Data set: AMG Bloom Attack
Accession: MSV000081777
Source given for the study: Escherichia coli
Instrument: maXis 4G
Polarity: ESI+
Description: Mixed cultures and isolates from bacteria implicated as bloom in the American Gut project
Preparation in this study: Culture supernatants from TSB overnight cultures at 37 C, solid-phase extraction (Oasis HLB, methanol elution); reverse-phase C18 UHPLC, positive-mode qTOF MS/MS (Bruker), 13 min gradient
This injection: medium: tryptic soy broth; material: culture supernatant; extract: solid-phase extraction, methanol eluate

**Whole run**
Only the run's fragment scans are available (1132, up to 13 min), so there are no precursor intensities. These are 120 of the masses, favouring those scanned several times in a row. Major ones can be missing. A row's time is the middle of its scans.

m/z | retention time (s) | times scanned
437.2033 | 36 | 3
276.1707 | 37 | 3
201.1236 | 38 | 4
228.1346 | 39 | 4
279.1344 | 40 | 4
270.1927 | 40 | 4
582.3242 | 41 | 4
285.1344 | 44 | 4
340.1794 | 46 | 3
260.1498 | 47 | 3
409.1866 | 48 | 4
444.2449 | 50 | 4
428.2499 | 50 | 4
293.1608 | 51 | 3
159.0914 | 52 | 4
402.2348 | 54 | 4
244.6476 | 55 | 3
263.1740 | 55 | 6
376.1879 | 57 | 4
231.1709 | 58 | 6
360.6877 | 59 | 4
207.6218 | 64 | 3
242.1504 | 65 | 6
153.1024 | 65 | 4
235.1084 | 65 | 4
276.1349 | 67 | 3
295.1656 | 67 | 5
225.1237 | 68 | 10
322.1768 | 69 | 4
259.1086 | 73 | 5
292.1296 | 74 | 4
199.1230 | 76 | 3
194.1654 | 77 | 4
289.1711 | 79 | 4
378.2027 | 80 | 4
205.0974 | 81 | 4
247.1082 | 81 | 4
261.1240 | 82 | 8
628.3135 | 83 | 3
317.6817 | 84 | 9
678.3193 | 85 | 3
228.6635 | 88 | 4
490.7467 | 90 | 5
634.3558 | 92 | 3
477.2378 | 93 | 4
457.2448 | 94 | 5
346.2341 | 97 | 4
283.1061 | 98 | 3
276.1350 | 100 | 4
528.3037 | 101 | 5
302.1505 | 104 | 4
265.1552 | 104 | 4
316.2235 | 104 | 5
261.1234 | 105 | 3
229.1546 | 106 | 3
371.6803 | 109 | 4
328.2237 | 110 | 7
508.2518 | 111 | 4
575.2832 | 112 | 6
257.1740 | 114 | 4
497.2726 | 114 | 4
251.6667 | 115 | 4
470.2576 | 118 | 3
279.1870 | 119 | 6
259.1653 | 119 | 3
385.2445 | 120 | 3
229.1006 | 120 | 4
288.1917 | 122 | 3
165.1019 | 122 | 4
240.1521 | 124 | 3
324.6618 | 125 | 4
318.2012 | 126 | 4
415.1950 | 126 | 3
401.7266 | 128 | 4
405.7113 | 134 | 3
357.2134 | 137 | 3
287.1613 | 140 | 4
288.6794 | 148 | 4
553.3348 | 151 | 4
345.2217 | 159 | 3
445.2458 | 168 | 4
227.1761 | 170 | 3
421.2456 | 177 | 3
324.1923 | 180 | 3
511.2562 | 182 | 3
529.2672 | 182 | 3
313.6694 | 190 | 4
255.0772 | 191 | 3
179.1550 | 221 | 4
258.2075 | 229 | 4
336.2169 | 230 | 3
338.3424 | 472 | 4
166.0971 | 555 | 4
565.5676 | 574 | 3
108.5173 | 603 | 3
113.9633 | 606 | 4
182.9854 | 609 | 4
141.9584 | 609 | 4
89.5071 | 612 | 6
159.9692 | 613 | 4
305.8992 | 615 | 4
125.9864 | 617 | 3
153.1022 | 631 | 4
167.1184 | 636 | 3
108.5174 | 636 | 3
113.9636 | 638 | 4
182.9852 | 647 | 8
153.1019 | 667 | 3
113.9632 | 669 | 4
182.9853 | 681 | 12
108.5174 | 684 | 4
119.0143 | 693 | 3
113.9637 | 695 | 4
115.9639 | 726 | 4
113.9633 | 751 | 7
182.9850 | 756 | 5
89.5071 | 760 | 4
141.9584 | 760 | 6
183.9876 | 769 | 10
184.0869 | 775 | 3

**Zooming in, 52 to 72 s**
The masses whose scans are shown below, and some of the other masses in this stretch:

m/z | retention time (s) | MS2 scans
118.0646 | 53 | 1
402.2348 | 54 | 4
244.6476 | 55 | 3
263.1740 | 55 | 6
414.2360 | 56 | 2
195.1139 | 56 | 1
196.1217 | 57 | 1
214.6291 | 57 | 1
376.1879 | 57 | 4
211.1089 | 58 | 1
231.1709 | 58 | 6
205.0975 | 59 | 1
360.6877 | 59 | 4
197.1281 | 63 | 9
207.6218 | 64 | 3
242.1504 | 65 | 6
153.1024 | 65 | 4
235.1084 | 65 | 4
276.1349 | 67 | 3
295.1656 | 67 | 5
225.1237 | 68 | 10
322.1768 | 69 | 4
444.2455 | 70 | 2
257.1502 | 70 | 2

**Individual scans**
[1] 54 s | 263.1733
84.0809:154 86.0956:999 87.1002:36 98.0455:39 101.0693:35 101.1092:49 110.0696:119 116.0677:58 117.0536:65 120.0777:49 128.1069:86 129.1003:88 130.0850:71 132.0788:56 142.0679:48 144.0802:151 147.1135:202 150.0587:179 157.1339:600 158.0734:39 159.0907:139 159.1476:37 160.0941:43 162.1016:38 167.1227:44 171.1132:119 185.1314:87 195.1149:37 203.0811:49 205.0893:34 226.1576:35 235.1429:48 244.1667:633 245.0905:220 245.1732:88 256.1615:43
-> Ion formula probably C15H23N2O2+. A better scan would help confirm this.
Fragment ions:
  84.0809: C5H10N+ (C10H13NO2 lost)
  86.0956: C5H12N+ (C10H11NO2 lost)
  128.1069: C7H14NO+ (C8H9NO lost)
  130.0850: C6H12NO2+ (C9H11N lost)
  144.0802: C10H10N+ (C5H13NO2 lost)
  147.1135: C6H15N2O2+ (C9H8 lost)
  157.1339: C8H17N2O+ (C7H6O lost)
  159.0907: C10H11N2+ (C5H12O2 lost)
  171.1132: C8H15N2O2+ (C7H8 lost)
  185.1314: C14H17+ (CH6N2O2 lost)
  235.1429: C13H19N2O2+ (C2H4 lost)

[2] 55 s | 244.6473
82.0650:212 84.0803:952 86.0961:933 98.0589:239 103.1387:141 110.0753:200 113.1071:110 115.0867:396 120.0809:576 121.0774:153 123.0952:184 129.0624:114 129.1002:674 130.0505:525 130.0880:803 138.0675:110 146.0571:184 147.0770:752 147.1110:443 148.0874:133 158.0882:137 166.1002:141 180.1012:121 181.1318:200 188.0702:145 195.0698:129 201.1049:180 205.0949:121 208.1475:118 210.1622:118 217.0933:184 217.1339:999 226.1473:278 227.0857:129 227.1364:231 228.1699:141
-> No annotation.

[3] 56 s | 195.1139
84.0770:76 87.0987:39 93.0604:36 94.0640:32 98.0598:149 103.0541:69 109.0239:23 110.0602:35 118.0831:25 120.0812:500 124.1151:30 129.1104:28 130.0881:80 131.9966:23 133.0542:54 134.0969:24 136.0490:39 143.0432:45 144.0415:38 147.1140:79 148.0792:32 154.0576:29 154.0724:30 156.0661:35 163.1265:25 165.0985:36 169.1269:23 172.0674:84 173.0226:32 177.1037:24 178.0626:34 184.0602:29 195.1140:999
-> Ion formula probably C10H15N2O2+.
Fragment ions:
  94.0640: C6H8N+ (C4H7NO2 lost)
  98.0598: C5H8NO+ (C5H7NO lost)
  103.0541: C8H7+ (C2H8N2O2 lost)
  110.0602: C6H8NO+ (C4H7NO lost)
  120.0812: C8H10N+ (C2H5NO2 lost)
  134.0969: C9H12N+ (CH3NO2 lost)
  177.1037: C10H13N2O+ (H2O lost)
  195.1140: C10H15N2O2+ precursor

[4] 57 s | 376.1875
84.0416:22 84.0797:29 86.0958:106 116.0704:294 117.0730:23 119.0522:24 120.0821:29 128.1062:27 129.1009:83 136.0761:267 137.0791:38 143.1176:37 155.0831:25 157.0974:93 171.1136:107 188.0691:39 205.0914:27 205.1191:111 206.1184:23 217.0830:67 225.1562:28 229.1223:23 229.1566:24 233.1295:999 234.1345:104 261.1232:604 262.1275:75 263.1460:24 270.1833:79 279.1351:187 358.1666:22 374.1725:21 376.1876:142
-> Likely Pro-Tyr-Pro, O=C(NC(Cc1ccc(O)cc1)C(=O)N1CCCC1C(=O)O)C1CCCN1 or a close isomer (C19H25N3O5, [M+H]+).
Fragment ions:
  86.0958: C5H12N+
  116.0704: C5H10NO2+
  129.1009: C6H13N2O+
  136.0761: C8H10NO+
  157.0974: C7H13N2O2+
  171.1136: C8H15N2O2+
  205.1191: C8H17N2O4+ (C11H9NO lost)
  217.0830: C8H13N2O5+ (C11H13N lost)
  233.1295: C13H17N2O2+ (C6H9NO3 lost)
  261.1232: C14H17N2O3+ (C5H9NO2 lost)
  279.1351: C14H19N2O4+ (C5H7NO lost)
  376.1876: C19H26N3O5+ precursor

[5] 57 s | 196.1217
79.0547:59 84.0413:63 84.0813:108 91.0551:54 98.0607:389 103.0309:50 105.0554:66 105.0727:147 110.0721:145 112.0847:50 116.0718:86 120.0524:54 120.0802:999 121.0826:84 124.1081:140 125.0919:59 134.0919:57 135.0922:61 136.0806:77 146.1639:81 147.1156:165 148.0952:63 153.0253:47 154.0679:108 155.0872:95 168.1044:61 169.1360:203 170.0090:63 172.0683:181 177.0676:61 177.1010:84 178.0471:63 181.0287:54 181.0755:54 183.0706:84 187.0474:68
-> No annotation.

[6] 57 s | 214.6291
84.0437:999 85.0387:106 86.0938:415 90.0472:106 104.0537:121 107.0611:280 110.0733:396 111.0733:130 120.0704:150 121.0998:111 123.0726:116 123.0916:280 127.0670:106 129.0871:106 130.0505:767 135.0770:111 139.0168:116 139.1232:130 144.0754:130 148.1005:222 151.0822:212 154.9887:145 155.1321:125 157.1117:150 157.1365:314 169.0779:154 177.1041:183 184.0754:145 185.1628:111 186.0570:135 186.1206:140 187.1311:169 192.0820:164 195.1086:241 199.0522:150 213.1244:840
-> Not annotated.

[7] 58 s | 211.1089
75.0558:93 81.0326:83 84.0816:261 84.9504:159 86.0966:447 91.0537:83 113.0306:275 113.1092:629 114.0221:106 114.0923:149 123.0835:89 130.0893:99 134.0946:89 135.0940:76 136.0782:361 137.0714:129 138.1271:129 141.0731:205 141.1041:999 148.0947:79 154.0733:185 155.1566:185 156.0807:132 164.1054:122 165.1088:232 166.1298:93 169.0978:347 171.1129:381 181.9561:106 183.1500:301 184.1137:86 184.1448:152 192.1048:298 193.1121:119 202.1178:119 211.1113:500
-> Ion formula probably C10H15N2O3+. A better scan would help confirm this.

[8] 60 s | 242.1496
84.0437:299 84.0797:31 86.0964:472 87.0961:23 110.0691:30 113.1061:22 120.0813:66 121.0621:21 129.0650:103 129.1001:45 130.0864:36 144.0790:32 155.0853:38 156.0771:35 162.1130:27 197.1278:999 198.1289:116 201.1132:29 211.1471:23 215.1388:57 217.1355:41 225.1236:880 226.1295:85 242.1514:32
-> Tentatively CC(C)CC1NC(=O)C(CCC(N)=O)NC1=O or a related isomer (C11H19N3O3, [M+H]+). Likely class: Carboxylic acids and derivatives.
Fragment ions:
  84.0437: C4H6NO+ (C7H14N2O2 lost)
  86.0964: C5H12N+ (C6H8N2O3 lost)
  120.0813: C8H10N+ (C3H10N2O3 lost)
  129.0650: C5H9N2O2+ (C6H11NO lost)
  197.1278: C10H17N2O2+ (CH3NO lost)
  215.1388: C10H19N2O3+ (HCN lost)
  225.1236: C11H17N2O3+ (NH3 lost)
  242.1514: C11H20N3O3+ precursor

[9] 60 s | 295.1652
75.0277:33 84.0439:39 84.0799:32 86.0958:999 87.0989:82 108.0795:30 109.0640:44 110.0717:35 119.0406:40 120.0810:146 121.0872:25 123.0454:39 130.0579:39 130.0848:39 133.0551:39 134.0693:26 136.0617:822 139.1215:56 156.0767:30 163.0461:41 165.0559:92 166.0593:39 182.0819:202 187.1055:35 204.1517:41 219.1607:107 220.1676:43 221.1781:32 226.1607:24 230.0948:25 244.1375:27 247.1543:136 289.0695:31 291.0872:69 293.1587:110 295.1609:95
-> Likely H-Leu-Tyr-OH, CC(C)CC(N)C(=O)NC(Cc1ccc(O)cc1)C(=O)O or a close isomer (C15H22N2O4, [M+H]+). Likely class: Carboxylic acids and derivatives.
Chance of each structure for C15H22N2O4 [M+H]+:
  H-Leu-Tyr-OH, CC(C)CC(N)C(=O)NC(Cc1ccc(O)cc1)C(=O)O, p=0.25
  Ile-Tyr, CCC(C)C(N)C(=O)NC(Cc1ccc(O)cc1)C(=O)O, p=0.13
  none of these, p=0.62
Fragment ions:
  86.0958: C5H12N+
  109.0640: C7H9O+ (C8H14N2O3 lost)
  120.0810: C8H10N+ (C7H13NO4 lost)
  136.0617: C4H10NO4+ (C11H13N lost)
  139.1215: C8H15N2+ (C7H8O4 lost)
  165.0559: C9H9O3+ (C6H14N2O lost)
  182.0819: C9H12NO3+ (C6H11NO lost)
  220.1676: C14H22NO+ (CHNO3 lost)

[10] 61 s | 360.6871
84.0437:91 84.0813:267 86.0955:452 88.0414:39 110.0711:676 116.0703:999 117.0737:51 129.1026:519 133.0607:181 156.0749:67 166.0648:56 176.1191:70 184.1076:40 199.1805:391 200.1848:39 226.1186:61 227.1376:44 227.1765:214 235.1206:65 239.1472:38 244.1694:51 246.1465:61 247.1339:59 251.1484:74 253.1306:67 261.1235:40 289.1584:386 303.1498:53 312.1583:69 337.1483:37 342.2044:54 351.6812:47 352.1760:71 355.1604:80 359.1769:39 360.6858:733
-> By mass alone: 116.0703 C5H10NO2+, 86.0955 C5H12N+, 84.0813 C5H10N+. Commonly read as 86.0955 (leucine or isoleucine immonium), 84.0813 (lysine or pipecolate immonium), though other structures fit.

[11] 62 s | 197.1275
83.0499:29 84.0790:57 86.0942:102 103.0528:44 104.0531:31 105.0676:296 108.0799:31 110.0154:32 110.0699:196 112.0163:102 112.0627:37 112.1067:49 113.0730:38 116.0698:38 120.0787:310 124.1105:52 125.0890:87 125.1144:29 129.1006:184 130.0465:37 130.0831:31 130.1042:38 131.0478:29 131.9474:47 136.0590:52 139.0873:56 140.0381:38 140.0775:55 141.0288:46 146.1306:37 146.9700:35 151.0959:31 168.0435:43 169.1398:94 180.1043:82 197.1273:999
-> Ion formula probably C10H17N2O2+. A better scan would help confirm this.

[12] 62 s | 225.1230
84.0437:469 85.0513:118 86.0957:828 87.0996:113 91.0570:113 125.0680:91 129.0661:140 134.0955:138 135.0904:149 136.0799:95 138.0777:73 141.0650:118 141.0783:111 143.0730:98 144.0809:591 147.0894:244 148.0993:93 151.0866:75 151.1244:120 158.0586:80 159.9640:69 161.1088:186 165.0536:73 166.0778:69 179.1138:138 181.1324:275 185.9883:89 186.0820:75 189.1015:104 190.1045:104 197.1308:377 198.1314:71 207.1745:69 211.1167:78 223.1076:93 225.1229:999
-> Comes out with scan 8, and the two masses fit one molecule, C11H19N3O3, as [M+H]+ there and [M+H-NH3]+ here. The ion is then C11H17N2O3+.
Fragment ions:
  84.0437: C4H6NO+ (C7H11NO2 lost)
  86.0957: C5H12N+ (C6H5NO3 lost)
  129.0661: C5H9N2O2+ (C6H8O lost)
  134.0955: C9H12N+ (C2H5NO3 lost)
  135.0904: C8H11N2+ (C3H6O3 lost)
  141.0650: C6H9N2O2+ (C5H8O lost)
  144.0809: C10H10N+
  151.0866: C8H11N2O+ (C3H6O2 lost)
  151.1244: C9H15N2+ (C2H2O3 lost)
  158.0586: C10H8NO+
  161.1088: C10H13N2+ (CH2O2 + H2O lost)
  165.0536: C9H9O3+ (C2H8N2 lost)
  181.1324: C10H17N2O+ (CO2 lost)
  189.1015: C11H13N2O+ (2 H2O lost)
  225.1229: C11H17N2O3+ precursor

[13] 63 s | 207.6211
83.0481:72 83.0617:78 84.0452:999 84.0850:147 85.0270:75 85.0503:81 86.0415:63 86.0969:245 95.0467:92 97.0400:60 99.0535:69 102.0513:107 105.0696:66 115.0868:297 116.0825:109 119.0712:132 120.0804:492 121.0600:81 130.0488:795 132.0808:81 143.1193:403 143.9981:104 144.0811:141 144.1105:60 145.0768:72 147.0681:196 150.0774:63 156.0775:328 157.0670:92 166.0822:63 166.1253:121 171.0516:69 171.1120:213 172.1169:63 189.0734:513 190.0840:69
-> No annotation.

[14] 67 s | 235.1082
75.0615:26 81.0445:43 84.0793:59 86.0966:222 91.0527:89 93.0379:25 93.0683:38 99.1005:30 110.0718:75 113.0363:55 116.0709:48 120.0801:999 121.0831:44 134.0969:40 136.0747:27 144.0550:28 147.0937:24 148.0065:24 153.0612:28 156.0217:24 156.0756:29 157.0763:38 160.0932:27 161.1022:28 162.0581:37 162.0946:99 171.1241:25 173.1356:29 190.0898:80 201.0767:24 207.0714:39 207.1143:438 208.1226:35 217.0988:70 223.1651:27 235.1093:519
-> Likely CYCLO(-PHE-SER), O=C1NC(Cc2ccccc2)C(=O)NC1CO or a close isomer (C12H14N2O3, [M+H]+). Likely class: Carboxylic acids and derivatives.
Fragment ions:
  81.0445: C4H5N2+ (C8H10O3 lost)
  84.0793: C5H10N+ (C7H5NO3 lost)
  91.0527: C7H7+ (C5H8N2O3 lost)
  116.0709: C5H10NO2+ (C7H5NO lost)
  120.0801: C8H10N+ (C4H5NO3 lost)
  134.0969: C9H12N+ (C3H3NO3 lost)
  207.1143: C11H15N2O2+ (CO lost)
  217.0988: C12H13N2O2+ (H2O lost)
  235.1093: C12H15N2O3+ precursor

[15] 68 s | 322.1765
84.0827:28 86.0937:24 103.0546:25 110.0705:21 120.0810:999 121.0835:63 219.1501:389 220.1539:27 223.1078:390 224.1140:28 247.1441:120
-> Likely Val-Phe-Gly, CC(C)C(N)C(=O)NC(Cc1ccccc1)C(=O)NCC(=O)O or a close isomer (C16H23N3O4, [M+H]+). Likely class: Polypeptides.
Fragment ions:
  120.0810: C8H10N+
  219.1501: C13H19N2O+ (C3H5NO3 lost)
  223.1078: C11H15N2O3+ (C5H9NO lost)
  247.1441: C14H19N2O2+ (C2H5NO2 lost)

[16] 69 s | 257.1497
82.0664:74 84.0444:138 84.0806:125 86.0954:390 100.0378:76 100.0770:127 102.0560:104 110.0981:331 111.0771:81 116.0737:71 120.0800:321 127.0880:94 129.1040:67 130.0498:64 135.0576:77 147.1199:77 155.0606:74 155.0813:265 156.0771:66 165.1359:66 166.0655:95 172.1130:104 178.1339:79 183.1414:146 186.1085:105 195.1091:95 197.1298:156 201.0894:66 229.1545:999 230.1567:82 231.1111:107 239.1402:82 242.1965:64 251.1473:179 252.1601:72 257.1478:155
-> Ion formula probably C12H21N2O4+.
Chance of each structure for C12H20N2O4 [M+H]+:
  CN1C(=O)CN(CC2CCCO2)CC1CC(=O)O, p=0.10
  none of these, p=0.90
Fragment ions:
  82.0664: C5H8N+ (C7H13NO4 lost)
  84.0444: C4H6NO+ (C8H15NO3 lost)
  84.0806: C5H10N+ (C7H11NO4 lost)
  86.0954: C5H12N+ (C7H9NO4 lost)
  100.0378: C4H6NO2+ (C8H15NO2 lost)
  100.0770: C5H10NO+ (C7H11NO3 lost)
  102.0560: C4H8NO2+ (C8H13NO2 lost)
  120.0800: C8H10N+ (C4H11NO4 lost)
  127.0880: C6H11N2O+ (C6H10O3 lost)
  130.0498: C5H8NO3+ (C7H13NO lost)
  155.0606: C10H7N2+
  155.0813: C7H11N2O2+ (C5H10O2 lost)
  197.1298: C10H17N2O2+ (C2H4O2 lost)
  229.1545: C11H21N2O3+ (CO lost)
  239.1402: C12H19N2O3+ (H2O lost)
  257.1478: C12H21N2O4+ precursor

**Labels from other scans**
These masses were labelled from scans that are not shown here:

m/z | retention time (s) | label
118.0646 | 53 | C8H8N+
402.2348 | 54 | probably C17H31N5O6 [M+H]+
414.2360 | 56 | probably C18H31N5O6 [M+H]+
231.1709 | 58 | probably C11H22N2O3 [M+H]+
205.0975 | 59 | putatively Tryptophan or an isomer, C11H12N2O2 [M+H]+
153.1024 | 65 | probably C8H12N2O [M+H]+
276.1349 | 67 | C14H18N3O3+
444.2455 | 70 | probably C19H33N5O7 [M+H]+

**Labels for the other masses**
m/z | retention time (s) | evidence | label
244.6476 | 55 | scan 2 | not assigned
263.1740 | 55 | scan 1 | tentatively C15H23N2O2+
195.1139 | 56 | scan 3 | tentatively C10H15N2O2+
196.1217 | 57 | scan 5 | not assigned
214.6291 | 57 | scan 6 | not assigned
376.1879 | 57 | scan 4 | likely Pro-Tyr-Pro or an isomer, C19H25N3O5 [M+H]+
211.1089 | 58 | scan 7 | tentatively C10H15N2O3+
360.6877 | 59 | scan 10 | not assigned
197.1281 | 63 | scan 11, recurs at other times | tentatively C10H17N2O2+ (perhaps background, or a peak's tail)
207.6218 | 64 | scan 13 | not assigned
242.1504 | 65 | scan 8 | tentatively CC(C)CC1NC(=O)C(CCC(N)=O)NC1=O or an isomer, C11H19N3O3 [M+H]+
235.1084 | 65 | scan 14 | likely CYCLO(-PHE-SER) or an isomer, C12H14N2O3 [M+H]+
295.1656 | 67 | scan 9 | likely H-Leu-Tyr-OH or an isomer, C15H22N2O4 [M+H]+
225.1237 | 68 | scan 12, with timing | probably [M+H-NH3]+ of the molecule that gives 242.1504 (tentatively CC(C)CC1NC(=O)C(CCC(N)=O)NC1=O or an isomer)
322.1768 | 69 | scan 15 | likely Val-Phe-Gly or an isomer, C16H23N3O4 [M+H]+
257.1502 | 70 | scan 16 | tentatively C12H21N2O4+

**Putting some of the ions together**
- At 65 s, 2 masses probably come from one molecule, tentatively CC(C)CC1NC(=O)C(CCC(N)=O)NC1=O or an isomer (C11H19N3O3): 242.1504 [M+H]+ and 225.1237 [M+H-NH3]+.